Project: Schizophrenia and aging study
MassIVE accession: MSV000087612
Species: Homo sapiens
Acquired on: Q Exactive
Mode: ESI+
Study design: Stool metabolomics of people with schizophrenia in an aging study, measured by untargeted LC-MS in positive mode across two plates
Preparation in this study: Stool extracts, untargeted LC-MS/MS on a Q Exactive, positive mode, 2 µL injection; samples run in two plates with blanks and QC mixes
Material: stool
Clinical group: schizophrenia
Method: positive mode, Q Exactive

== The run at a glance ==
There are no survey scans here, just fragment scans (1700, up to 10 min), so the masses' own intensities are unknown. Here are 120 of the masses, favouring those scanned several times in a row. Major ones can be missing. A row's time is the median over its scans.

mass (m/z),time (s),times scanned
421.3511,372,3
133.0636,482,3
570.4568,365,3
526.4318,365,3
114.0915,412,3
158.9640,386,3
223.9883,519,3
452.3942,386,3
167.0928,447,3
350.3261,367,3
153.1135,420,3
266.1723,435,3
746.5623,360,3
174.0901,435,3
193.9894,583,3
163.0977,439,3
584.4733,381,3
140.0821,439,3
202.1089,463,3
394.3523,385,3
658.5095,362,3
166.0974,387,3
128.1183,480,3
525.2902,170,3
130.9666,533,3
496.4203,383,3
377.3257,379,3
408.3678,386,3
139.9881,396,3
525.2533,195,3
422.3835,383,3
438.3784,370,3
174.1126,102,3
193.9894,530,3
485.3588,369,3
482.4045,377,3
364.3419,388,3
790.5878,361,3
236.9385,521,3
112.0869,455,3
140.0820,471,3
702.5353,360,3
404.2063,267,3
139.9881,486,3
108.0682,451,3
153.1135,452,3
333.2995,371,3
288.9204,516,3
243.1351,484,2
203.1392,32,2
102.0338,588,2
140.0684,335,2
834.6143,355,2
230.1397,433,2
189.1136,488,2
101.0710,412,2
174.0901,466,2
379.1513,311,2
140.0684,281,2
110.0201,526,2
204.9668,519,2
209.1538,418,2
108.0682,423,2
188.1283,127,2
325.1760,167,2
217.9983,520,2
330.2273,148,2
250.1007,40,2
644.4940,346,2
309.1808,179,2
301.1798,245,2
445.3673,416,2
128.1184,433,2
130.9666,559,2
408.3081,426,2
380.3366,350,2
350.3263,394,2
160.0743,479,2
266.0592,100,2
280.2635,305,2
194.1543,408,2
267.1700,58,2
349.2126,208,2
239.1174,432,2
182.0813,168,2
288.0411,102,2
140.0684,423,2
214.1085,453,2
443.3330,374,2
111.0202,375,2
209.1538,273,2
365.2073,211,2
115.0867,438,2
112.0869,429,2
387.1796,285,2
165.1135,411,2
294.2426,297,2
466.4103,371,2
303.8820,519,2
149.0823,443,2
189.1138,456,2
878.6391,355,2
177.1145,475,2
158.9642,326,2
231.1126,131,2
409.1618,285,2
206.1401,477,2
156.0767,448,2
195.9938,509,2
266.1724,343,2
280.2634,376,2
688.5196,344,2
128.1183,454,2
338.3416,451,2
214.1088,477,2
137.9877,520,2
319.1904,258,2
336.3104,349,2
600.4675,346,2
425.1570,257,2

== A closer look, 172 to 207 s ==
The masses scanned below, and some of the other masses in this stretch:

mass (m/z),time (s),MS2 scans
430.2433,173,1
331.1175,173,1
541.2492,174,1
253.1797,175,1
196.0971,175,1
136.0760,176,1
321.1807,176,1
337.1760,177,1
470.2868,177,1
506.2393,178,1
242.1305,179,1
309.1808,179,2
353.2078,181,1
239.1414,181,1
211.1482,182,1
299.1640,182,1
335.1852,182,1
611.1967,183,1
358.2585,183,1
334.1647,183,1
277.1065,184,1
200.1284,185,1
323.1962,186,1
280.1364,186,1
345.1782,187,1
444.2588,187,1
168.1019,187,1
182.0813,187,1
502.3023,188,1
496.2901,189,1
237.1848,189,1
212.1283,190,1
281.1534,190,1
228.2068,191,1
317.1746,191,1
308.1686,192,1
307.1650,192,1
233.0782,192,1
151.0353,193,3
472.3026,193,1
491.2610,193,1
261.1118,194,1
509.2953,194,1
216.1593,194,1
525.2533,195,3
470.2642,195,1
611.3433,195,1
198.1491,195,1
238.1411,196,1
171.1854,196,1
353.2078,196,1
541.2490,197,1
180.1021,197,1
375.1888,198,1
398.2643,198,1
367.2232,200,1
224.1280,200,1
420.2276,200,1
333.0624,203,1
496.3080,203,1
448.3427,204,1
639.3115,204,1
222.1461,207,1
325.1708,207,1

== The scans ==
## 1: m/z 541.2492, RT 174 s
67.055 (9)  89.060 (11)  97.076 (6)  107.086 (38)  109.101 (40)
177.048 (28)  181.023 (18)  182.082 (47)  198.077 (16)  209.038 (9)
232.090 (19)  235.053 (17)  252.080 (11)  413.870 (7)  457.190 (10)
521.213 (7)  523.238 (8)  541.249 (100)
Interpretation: Losses from the precursor: H2O to 523.238. By mass alone: 109.101 C8H13+, 107.086 C8H11+, 97.076 C5H9N2+, 89.060 C4H9O2+, 67.055 C5H7+. Often a marker: 89.060 (polyethylene glycol unit); isomers are possible.

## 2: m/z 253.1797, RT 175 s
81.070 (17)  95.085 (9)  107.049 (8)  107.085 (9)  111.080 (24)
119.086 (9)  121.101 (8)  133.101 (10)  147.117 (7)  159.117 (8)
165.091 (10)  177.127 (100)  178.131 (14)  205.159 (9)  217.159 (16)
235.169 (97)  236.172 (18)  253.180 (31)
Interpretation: C15H25O3+; most likely C15H24O3 as [M+H]+. No structure assigned.
Annotated peaks: 81.070 C6H9+ loss of C9H16O3; 95.085 C7H11+ loss of C8H14O3; 107.049 C7H7O+ loss of C8H18O2; 107.085 C8H11+ loss of C7H14O3; 111.080 C7H11O+ loss of C8H14O2; 119.086 C9H11+ loss of C6H14O3; 121.101 C9H13+ loss of C6H12O3; 133.101 C10H13+ loss of C5H12O3; 147.117 C11H15+ loss of C4H10O3; 159.117 C12H15+; 165.091 C10H13O2+ loss of C5H12O; 177.127 C12H17O+ loss of C3H8O2; 205.159 C14H21O+ loss of CH4O2; 217.159 C15H21O+ loss of 2 H2O; 235.169 C15H23O2+ loss of H2O; 253.180 C15H25O3+ (precursor)

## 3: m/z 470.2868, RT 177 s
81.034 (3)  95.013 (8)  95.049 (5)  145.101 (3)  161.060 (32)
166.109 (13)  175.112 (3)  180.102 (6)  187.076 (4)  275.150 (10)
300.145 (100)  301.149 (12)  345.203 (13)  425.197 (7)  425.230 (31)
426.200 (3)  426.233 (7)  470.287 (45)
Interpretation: Losses from the precursor: C2H7N to 425.230. By mass alone: 166.109 C7H12N5+, 95.013 C5H3O2+.

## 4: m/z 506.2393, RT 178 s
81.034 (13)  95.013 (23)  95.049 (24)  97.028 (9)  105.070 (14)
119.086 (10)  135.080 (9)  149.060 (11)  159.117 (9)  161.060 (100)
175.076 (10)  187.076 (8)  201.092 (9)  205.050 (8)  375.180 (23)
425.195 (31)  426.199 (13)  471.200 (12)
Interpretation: C26H36NO9+; most likely C26H32O9 as [M+NH4]+. No structure assigned.
Annotated peaks: 81.034 C5H5O+; 95.013 C5H3O2+; 95.049 C6H7O+; 97.028 C5H5O2+; 105.070 C8H9+; 119.086 C9H11+; 135.080 C9H11O+; 149.060 C9H9O2+; 159.117 C12H15+; 161.060 C10H9O2+; 175.076 C11H11O2+; 187.076 C12H11O2+; 201.092 C13H13O2+; 205.050 C11H9O4+; 375.180 C21H27O6+ loss of C5H9NO3; 425.195 C25H29O6+; 471.200 C26H31O8+ loss of H2O + NH3
Candidates for C26H32O9 [M+NH4]+, with the chance of each: Limonoate A-ring-lactone, CC1(C)OC2CC(=O)OCC23C1CC(=O)C1(C)C3CCC(C)(C(O)c2ccoc2)C12OC2C(=O)O 7%; CC1(C)OC(=O)CC(O)C2(C)C1CC(=O)C1(C)C2C(O)CC2(C)C(c3ccoc3)OC(=O)C3OC321 4%; not listed 89%

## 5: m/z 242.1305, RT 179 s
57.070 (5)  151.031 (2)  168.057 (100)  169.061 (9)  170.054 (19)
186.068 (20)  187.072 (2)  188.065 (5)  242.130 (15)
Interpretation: C13H20ClNO, seen as [M+H]+; assigned to threo-Dihydrobupropion, CC(NC(C)(C)C)C(O)c1cccc(Cl)c1. Class: Benzene and substituted derivatives.
Annotated peaks: 57.070 C4H9+ loss of C9H12ClNO; 168.057 C9H11ClN+ loss of C4H10O; 186.068 C9H13ClNO+ loss of C4H8; 242.130 C13H21ClNO+ (precursor)
Candidates for C13H20ClNO [M+H]+, with the chance of each: threo-Dihydrobupropion, CC(NC(C)(C)C)C(O)c1cccc(Cl)c1 96%; not listed 4%

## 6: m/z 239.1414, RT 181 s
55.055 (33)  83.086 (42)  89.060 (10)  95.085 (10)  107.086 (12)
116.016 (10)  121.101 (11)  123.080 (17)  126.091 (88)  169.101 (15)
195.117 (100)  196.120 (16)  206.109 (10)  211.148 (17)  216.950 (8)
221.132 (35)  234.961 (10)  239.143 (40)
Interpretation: By mass alone: 169.101 C13H13+, 123.080 C8H11O+, 121.101 C9H13+, 107.086 C8H11+, 95.085 C7H11+, 89.060 C4H9O2+, 83.086 C6H11+, 55.055 C4H7+. Ranked ion formulas (unconfirmed): C9H23N2O3S+, score 0.47.

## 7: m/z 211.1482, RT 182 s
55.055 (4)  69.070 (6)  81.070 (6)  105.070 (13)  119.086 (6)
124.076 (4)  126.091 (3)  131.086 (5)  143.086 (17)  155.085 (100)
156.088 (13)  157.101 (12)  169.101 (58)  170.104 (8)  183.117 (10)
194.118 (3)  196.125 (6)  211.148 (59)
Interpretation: The ion is C16H19+.
Annotated peaks: 55.055 C4H7+ loss of C12H12; 69.070 C5H9+ loss of C11H10; 81.070 C6H9+ loss of C10H10; 105.070 C8H9+ loss of C8H10; 119.086 C9H11+ loss of C7H8; 131.086 C10H11+ loss of C6H8; 143.086 C11H11+ loss of C5H8; 155.085 C12H11+ loss of C4H8; 157.101 C12H13+ loss of C4H6; 169.101 C13H13+ loss of C3H6; 183.117 C14H15+ loss of C2H4; 211.148 C16H19+ (precursor)

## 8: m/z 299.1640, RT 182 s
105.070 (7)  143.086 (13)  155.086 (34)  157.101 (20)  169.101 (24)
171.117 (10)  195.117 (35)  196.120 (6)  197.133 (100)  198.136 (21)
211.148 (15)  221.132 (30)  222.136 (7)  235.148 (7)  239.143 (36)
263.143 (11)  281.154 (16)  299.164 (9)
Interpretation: The ion is C19H23O3+.
Annotated peaks: 105.070 C8H9+ loss of C11H14O3; 143.086 C11H11+ loss of C8H12O3; 155.086 C12H11+ loss of C7H12O3; 157.101 C12H13+ loss of C7H10O3; 169.101 C13H13+ loss of C6H10O3; 171.117 C13H15+ loss of C6H8O3; 195.117 C15H15+ loss of C4H8O3; 197.133 C15H17+ loss of C4H6O3; 211.148 C16H19+ loss of C3H4O3; 221.132 C17H17+ loss of C2H6O3; 235.148 C18H19+ loss of CH2O2 + H2O; 239.143 C17H19O+ loss of C2H4O2; 263.143 C19H19O+ loss of 2 H2O; 281.154 C19H21O2+ loss of H2O; 299.164 C19H23O3+ (precursor)

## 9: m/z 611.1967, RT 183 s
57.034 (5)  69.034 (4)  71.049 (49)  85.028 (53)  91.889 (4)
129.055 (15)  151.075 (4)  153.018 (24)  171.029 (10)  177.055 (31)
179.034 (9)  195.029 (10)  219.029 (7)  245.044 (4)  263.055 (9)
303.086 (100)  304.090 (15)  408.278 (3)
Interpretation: [M+H]+ of C28H34O15: Neohesperidin, COc1ccc(C2CC(=O)c3c(O)cc(OC4OC(CO)C(O)C(O)C4OC4OC(C)C(O)C(O)C4O)cc3O2)cc1O, or an isomer much like it. Class: Flavonoids.
Annotated peaks: 57.034 C3H5O+; 71.049 C4H7O+; 85.028 C4H5O2+; 129.055 C6H9O3+; 153.018 C7H5O4+; 171.029 C7H7O5+; 177.055 C10H9O3+; 179.034 C9H7O4+; 195.029 C9H7O5+; 219.029 C11H7O5+; 263.055 C13H11O6+; 303.086 C16H15O6+

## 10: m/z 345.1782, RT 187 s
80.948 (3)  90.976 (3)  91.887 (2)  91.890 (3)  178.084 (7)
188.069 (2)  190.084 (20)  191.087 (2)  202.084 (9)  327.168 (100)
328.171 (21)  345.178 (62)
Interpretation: The ion is C17H26N2NaO4+. Class: Carboxylic acids and derivatives. Another ion of the same compound would help confirm this.
Annotated peaks: 178.084 C8H13NNaO2+ loss of C9H13NO2; 190.084 C9H13NNaO2+ loss of C8H13NO2; 202.084 C10H13NNaO2+ loss of C7H13NO2; 327.168 C17H24N2NaO3+ loss of H2O; 345.178 C17H26N2NaO4+ (precursor)

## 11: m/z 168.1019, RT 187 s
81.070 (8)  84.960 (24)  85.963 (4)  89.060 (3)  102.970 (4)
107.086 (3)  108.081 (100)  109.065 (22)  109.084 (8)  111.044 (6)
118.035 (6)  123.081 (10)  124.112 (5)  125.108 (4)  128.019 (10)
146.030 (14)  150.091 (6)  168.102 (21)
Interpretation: C9H14NO2+; most likely C9H13NO2 as [M+H]+. No structure assigned.
Annotated peaks: 81.070 C6H9+ loss of C3H5NO2; 108.081 C7H10N+ loss of C2H4O2; 109.065 C7H9O+ loss of C2H5NO; 111.044 C6H7O2+ loss of C3H7N; 123.081 C8H11O+ loss of CH3NO; 124.112 C8H14N+ loss of CO2; 150.091 C9H12NO+ loss of H2O; 168.102 C9H14NO2+ (precursor)

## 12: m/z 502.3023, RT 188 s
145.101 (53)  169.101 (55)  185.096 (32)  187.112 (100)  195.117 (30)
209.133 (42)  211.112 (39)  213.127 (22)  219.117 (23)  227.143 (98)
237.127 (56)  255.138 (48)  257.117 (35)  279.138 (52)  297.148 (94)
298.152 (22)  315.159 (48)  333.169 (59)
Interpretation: C25H44NO9+; most likely C25H40O9 as [M+NH4]+. No structure assigned.
Annotated peaks: 145.101 C11H13+; 169.101 C13H13+; 185.096 C13H13O+; 187.112 C13H15O+; 195.117 C15H15+; 209.133 C16H17+; 211.112 C15H15O+; 213.127 C15H17O+; 219.117 C17H15+; 227.143 C16H19O+; 237.127 C17H17O+; 255.138 C17H19O2+; 257.117 C16H17O3+

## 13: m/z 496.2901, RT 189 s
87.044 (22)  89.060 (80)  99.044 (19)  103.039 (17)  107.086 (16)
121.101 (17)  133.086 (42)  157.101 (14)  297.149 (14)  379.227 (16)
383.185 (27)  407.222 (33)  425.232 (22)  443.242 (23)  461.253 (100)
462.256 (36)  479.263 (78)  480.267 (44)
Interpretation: C26H42NO8+; most likely C26H38O8 as [M+NH4]+. No structure assigned.
Annotated peaks: 87.044 C4H7O2+; 89.060 C4H9O2+; 99.044 C5H7O2+; 103.039 C4H7O3+; 107.086 C8H11+; 121.101 C9H13+; 133.086 C6H13O3+; 157.101 C12H13+; 379.227 C25H31O3+; 383.185 C23H27O5+; 407.222 C26H31O4+; 425.232 C26H33O5+; 443.242 C26H35O6+ loss of 2 H2O + NH3; 461.253 C26H37O7+ loss of H2O + NH3; 479.263 C26H39O8+ loss of NH3

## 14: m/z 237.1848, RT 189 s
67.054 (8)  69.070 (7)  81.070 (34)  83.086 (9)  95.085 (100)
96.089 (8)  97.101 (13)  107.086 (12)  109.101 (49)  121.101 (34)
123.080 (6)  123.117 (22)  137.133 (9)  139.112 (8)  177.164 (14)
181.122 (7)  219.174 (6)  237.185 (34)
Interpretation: C15H25O2+; most likely C15H24O2 as [M+H]+. No structure assigned.
Annotated peaks: 67.054 C5H7+ loss of C10H18O2; 69.070 C5H9+ loss of C10H16O2; 81.070 C6H9+ loss of C9H16O2; 83.086 C6H11+ loss of C9H14O2; 95.085 C7H11+ loss of C8H14O2; 97.101 C7H13+ loss of C8H12O2; 107.086 C8H11+ loss of C7H14O2; 109.101 C8H13+ loss of C7H12O2; 121.101 C9H13+ loss of C6H12O2; 123.080 C8H11O+ loss of C7H14O; 123.117 C9H15+ loss of C6H10O2; 137.133 C10H17+ loss of C5H8O2; 139.112 C9H15O+ loss of C6H10O; 177.164 C13H21+ loss of C2H4O2; 181.122 C11H17O2+ loss of C4H8; 219.174 C15H23O+ loss of H2O; 237.185 C15H25O2+ (precursor)

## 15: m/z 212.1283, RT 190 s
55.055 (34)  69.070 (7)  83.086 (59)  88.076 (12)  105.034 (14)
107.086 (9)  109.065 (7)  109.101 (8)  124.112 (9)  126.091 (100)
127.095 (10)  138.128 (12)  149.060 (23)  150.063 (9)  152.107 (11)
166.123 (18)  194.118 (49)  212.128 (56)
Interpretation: The ion is C11H18NO3+.
Annotated peaks: 55.055 C4H7+ loss of C7H11NO3; 69.070 C5H9+ loss of C6H9NO3; 83.086 C6H11+ loss of C5H7NO3; 88.076 C4H10NO+ loss of C7H8O2; 105.034 C7H5O+; 107.086 C8H11+ loss of C3H7NO3; 109.065 C7H9O+ loss of C4H9NO2; 109.101 C8H13+ loss of C3H5NO3; 124.112 C8H14N+ loss of C3H4O3; 126.091 C7H12NO+ loss of C4H6O2; 138.128 C9H16N+ loss of C2H2O3; 149.060 C9H9O2+; 152.107 C9H14NO+ loss of C2H4O2; 166.123 C10H16NO+ loss of CH2O2; 194.118 C11H16NO2+ loss of H2O; 212.128 C11H18NO3+ (precursor)

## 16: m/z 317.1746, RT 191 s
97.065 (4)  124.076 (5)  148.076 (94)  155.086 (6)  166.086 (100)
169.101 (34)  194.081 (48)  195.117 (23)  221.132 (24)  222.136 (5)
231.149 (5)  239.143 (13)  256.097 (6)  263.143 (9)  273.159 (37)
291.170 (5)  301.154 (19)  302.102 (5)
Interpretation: The ion is C19H25O4+. A better scan would help confirm this. Some main peaks are unassigned, so the spectrum may be mixed.

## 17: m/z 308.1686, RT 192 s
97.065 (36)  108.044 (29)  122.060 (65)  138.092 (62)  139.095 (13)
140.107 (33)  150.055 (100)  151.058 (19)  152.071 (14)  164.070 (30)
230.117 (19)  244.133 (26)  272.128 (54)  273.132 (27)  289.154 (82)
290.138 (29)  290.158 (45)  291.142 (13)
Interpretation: Ion formula probably C16H23N2O4+. The selected precursor is its M+1 isotope peak.

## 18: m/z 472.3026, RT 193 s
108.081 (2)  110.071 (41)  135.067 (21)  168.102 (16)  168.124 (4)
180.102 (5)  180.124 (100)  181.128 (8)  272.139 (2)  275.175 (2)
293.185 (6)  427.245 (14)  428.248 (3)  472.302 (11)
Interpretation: Losses from the precursor: C2H7N to 427.245. By mass alone: 135.067 C6H7N4+, 110.071 C5H8N3+. Often a marker: 110.071 (histidine immonium); isomers are possible.

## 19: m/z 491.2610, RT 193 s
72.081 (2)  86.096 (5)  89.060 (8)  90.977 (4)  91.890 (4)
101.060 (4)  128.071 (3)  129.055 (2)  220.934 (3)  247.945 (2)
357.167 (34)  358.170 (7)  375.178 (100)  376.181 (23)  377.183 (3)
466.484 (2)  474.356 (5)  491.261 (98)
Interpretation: C25H40NaO8+; most likely C25H40O8 as [M+Na]+. No structure assigned.
Annotated peaks: 89.060 C4H9O2+; 101.060 C5H9O2+; 357.167 C19H26NaO5+ loss of C6H14O3; 375.178 C19H28NaO6+ loss of C6H12O2; 491.261 C25H40NaO8+ (precursor)

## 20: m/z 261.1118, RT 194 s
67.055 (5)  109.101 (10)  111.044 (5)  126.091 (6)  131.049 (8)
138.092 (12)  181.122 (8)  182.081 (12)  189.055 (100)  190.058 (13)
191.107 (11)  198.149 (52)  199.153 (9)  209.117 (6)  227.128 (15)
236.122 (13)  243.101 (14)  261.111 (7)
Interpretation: The ion is C15H17O4+. Class: Coumarins and derivatives.
Annotated peaks: 67.055 C5H7+ loss of C10H10O4; 109.101 C8H13+ loss of C7H4O4; 111.044 C6H7O2+ loss of C9H10O2; 131.049 C9H7O+ loss of C6H10O3; 189.055 C11H9O3+ loss of C4H8O; 191.107 C12H15O2+ loss of C3H2O2; 243.101 C15H15O3+ loss of H2O; 261.111 C15H17O4+ (precursor)

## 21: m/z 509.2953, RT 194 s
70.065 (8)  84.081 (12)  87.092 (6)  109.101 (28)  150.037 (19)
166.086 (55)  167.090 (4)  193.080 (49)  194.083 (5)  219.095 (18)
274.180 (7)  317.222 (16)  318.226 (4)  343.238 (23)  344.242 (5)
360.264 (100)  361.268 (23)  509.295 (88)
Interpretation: By mass alone: 109.101 C8H13+, 87.092 C4H11N2+, 84.081 C5H10N+, 70.065 C4H8N+.

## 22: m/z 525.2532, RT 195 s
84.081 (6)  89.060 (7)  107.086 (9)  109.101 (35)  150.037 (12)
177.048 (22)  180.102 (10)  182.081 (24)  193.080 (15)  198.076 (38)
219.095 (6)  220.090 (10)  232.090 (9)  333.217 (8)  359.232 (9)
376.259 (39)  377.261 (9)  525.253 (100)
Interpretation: C28H37N4O4S+; most likely C28H36N4O4S as [M+H]+. No structure assigned. Class: Diazinanes.
Annotated peaks: 84.081 C5H10N+; 107.086 C8H11+; 109.101 C8H13+; 150.037 C8H8NS+; 177.048 C9H9N2S+; 180.102 C10H14NO2+; 182.081 C9H12NO3+; 193.080 C10H13N2S+; 198.076 C9H12NO4+; 219.095 C12H15N2S+; 220.090 C11H14N3S+; 232.090 C12H14N3S+; 333.217 C19H29N2O3+ loss of C9H8N2OS; 359.232 C21H31N2O3+ loss of C7H6N2OS; 525.253 C28H37N4O4S+ (precursor)
Candidates for C28H36N4O4S [M+H]+, with the chance of each: O=C1C2C3CC(C(O)C3O)C2C(=O)N1CC1CCCCC1CN1CCN(c2nsc3ccccc23)CC1 (in silico) 12%; O=C1C2C3CC(O)C(C3O)C2C(=O)N1CC1CCCCC1CN1CCN(c2nsc3ccccc23)CC1 (in silico) 3%; not listed 85%

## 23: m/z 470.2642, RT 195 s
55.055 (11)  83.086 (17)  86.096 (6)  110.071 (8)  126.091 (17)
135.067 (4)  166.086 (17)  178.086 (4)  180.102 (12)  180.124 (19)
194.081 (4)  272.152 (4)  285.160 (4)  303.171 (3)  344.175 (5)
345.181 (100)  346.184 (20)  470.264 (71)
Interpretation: The ion is C26H36N3O5+. Possibly formed in the source.
Annotated peaks: 55.055 C4H7+; 83.086 C6H11+; 86.096 C5H12N+; 110.071 C5H8N3+; 126.091 C7H12NO+; 166.086 C9H12NO2+; 180.102 C10H14NO2+; 285.160 C17H21N2O2+ loss of C9H15NO3; 345.181 C19H25N2O4+ loss of C7H11NO; 470.264 C26H36N3O5+ (precursor)

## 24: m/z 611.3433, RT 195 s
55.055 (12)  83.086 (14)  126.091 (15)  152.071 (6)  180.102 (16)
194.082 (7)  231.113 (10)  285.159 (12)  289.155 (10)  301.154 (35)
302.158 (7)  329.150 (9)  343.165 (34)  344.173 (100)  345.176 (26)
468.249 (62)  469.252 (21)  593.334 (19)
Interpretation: C33H47N4O7+; most likely C33H46N4O7 as [M+H]+. No structure assigned. Class: Tetrapyrroles and derivatives.
Annotated peaks: 55.055 C4H7+; 83.086 C6H11+; 126.091 C7H12NO+; 152.071 C8H10NO2+; 180.102 C10H14NO2+; 194.082 C10H12NO3+; 231.113 C13H15N2O2+; 285.159 C17H21N2O2+; 289.155 C16H21N2O3+; 301.154 C17H21N2O3+; 329.150 C18H21N2O4+; 343.165 C19H23N2O4+; 344.173 C19H24N2O4+•; 468.249 C26H34N3O5+ loss of C7H13NO2; 593.334 C33H45N4O6+ loss of H2O

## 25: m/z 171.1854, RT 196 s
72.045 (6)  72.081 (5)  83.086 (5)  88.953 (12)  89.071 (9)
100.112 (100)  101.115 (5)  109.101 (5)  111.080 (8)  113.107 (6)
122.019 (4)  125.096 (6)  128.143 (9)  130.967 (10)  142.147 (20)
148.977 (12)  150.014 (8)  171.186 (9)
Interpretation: C10H23N2+; most likely C10H22N2 as [M+H]+. No structure assigned.
Annotated peaks: 72.081 C4H10N+ loss of C6H13N; 83.086 C6H11+ loss of C4H12N2; 100.112 C6H14N+ loss of C4H9N; 113.107 C6H13N2+ loss of C4H10; 128.143 C8H18N+ loss of C2H5N; 171.186 C10H23N2+ (precursor)
Candidates for C10H22N2 [M+H]+, with the chance of each: N,N,N',N'-tetraethylethene-1,2-diamine, CCN(C=CN(CC)CC)CC 17%; not listed 83%

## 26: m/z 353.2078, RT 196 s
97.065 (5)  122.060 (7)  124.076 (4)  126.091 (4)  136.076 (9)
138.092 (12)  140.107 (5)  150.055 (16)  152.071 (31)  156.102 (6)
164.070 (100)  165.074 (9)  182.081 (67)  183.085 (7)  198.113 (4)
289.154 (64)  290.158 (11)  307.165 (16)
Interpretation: Ion formula probably C18H29N2O5+. Another ion of the same compound would help confirm this.
Annotated peaks: 97.065 C6H9O+; 122.060 C7H8NO+; 124.076 C7H10NO+; 126.091 C7H12NO+; 136.076 C8H10NO+; 138.092 C8H12NO+; 140.107 C8H14NO+; 150.055 C8H8NO2+; 152.071 C8H10NO2+; 156.102 C8H14NO2+ loss of C10H15NO3; 164.070 C9H10NO2+ loss of C9H19NO3; 182.081 C9H12NO3+ loss of C9H17NO2; 198.113 C10H16NO3+ loss of C8H13NO2; 289.154 C16H21N2O3+; 307.165 C16H23N2O4+ loss of C2H6O

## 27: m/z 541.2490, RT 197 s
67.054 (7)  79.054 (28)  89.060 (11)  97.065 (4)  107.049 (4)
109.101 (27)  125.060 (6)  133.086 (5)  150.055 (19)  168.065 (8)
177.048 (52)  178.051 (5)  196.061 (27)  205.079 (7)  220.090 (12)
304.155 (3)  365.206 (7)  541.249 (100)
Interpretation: By mass alone: 168.065 C8H10NO3+, 133.086 C6H13O3+, 125.060 C7H9O2+, 109.101 C8H13+, 107.049 C7H7O+, 97.065 C6H9O+, 89.060 C4H9O2+, 79.054 C6H7+, 67.054 C5H7+. Often a marker: 89.060 (polyethylene glycol unit); isomers are possible.

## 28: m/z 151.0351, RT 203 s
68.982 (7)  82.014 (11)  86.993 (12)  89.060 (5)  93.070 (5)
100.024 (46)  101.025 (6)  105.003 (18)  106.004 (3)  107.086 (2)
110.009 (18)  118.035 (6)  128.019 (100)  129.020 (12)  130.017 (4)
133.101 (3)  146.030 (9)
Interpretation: Reads as magnesium adduct ion (MgC5H7N2O2+).

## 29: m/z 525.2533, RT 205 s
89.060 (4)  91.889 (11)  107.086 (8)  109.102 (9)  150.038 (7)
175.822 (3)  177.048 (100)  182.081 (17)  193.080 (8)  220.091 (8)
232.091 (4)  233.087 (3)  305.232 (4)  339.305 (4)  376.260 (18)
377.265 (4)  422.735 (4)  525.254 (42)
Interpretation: Ion formula probably C28H37N4O4S+. Class: Diazinanes.
Annotated peaks: 107.086 C8H11+; 109.102 C8H13+; 150.038 C8H8NS+; 177.048 C9H9N2S+; 182.081 C9H12NO3+; 193.080 C10H13N2S+; 220.091 C11H14N3S+; 232.091 C12H14N3S+; 525.254 C28H37N4O4S+ (precursor)
Candidates for C28H36N4O4S [M+H]+, with the chance of each: O=C1C2C3CCC(C3O)C2C(=O)N1CC1C(O)CCCC1CN1CCN(c2nsc3ccccc23)CC1 (in silico) 5%; O=C1C2C3CC(C(O)C3O)C2C(=O)N1CC1CCCCC1CN1CCN(c2nsc3ccccc23)CC1 (in silico) 3%; O=C1C2C3CCC(C3O)C2(O)C(=O)N1CC1CCCCC1CN1CCN(c2nsc3ccccc23)CC1 (in silico) 3%; not listed 89%

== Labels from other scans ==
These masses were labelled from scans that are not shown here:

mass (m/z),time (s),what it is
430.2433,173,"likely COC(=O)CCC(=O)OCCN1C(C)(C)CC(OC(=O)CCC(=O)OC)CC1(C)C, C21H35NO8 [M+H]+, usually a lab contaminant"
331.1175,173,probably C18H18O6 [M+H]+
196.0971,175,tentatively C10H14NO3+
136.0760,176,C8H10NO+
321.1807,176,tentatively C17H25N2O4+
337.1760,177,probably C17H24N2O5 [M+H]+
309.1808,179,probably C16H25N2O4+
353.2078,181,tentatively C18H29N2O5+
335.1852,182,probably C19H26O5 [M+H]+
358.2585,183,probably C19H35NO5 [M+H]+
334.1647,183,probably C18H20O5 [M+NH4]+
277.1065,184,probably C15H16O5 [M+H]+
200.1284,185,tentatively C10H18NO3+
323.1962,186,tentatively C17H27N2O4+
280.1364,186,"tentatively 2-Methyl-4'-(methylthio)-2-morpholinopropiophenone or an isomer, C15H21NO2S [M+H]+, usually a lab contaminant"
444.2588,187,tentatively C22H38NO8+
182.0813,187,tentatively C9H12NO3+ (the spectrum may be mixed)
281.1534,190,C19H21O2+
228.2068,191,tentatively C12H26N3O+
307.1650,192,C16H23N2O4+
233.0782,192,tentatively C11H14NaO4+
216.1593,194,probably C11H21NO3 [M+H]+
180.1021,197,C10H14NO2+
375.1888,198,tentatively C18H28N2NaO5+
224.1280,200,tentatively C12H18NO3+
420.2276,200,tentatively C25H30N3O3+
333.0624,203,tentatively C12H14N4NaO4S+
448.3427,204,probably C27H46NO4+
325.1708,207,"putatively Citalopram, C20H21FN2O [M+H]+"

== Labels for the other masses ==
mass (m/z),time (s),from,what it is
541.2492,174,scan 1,not assigned
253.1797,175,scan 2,probably C15H24O3 [M+H]+
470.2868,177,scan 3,not assigned
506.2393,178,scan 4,probably C26H32O9 [M+NH4]+
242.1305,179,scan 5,"threo-Dihydrobupropion, C13H20ClNO [M+H]+"
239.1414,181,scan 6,not assigned
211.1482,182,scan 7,C16H19+
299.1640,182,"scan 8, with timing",probably [M+H-2H2O]+ of the molecule that gives 335.1852 (C19H26O5)
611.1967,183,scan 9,"Neohesperidin or an isomer, C28H34O15 [M+H]+"
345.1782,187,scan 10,probably C17H26N2NaO4+
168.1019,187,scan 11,probably C9H13NO2 [M+H]+
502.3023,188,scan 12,probably C25H40O9 [M+NH4]+
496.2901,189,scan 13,probably C26H38O8 [M+NH4]+
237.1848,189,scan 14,probably C15H24O2 [M+H]+
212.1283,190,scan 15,C11H18NO3+
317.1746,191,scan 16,probably C19H25O4+ (the spectrum may be mixed)
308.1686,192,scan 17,perhaps an isotope peak of C16H23N2O4+
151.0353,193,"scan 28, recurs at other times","probably a magnesium adduct ion (perhaps background, or a peak's tail)"
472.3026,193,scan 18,not assigned
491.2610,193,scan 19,probably C25H40O8 [M+Na]+
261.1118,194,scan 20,C15H17O4+
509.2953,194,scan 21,not assigned
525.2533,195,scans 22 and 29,probably C28H36N4O4S [M+H]+
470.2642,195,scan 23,probably C26H36N3O5+
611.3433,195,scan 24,probably C33H46N4O7 [M+H]+
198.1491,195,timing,probably [M+H-H2O]+ of the molecule that gives 216.1593 (C11H21NO3)
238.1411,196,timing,probably [M+Na]+ of the molecule that gives 216.1593 (C11H21NO3)
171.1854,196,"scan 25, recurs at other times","probably C10H22N2 [M+H]+ (perhaps background, or a peak's tail)"
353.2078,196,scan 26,tentatively C18H29N2O5+
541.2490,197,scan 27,not assigned
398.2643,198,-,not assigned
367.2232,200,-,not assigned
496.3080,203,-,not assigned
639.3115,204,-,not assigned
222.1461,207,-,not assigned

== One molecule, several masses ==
- At 182 s, 2 masses probably come from one molecule, C19H26O5: 335.1852 [M+H]+ and 299.1640 [M+H-2H2O]+.
- At 194 s, 3 masses probably come from one molecule, C11H21NO3: 216.1593 [M+H]+, 238.1411 [M+Na]+ and 198.1491 [M+H-H2O]+.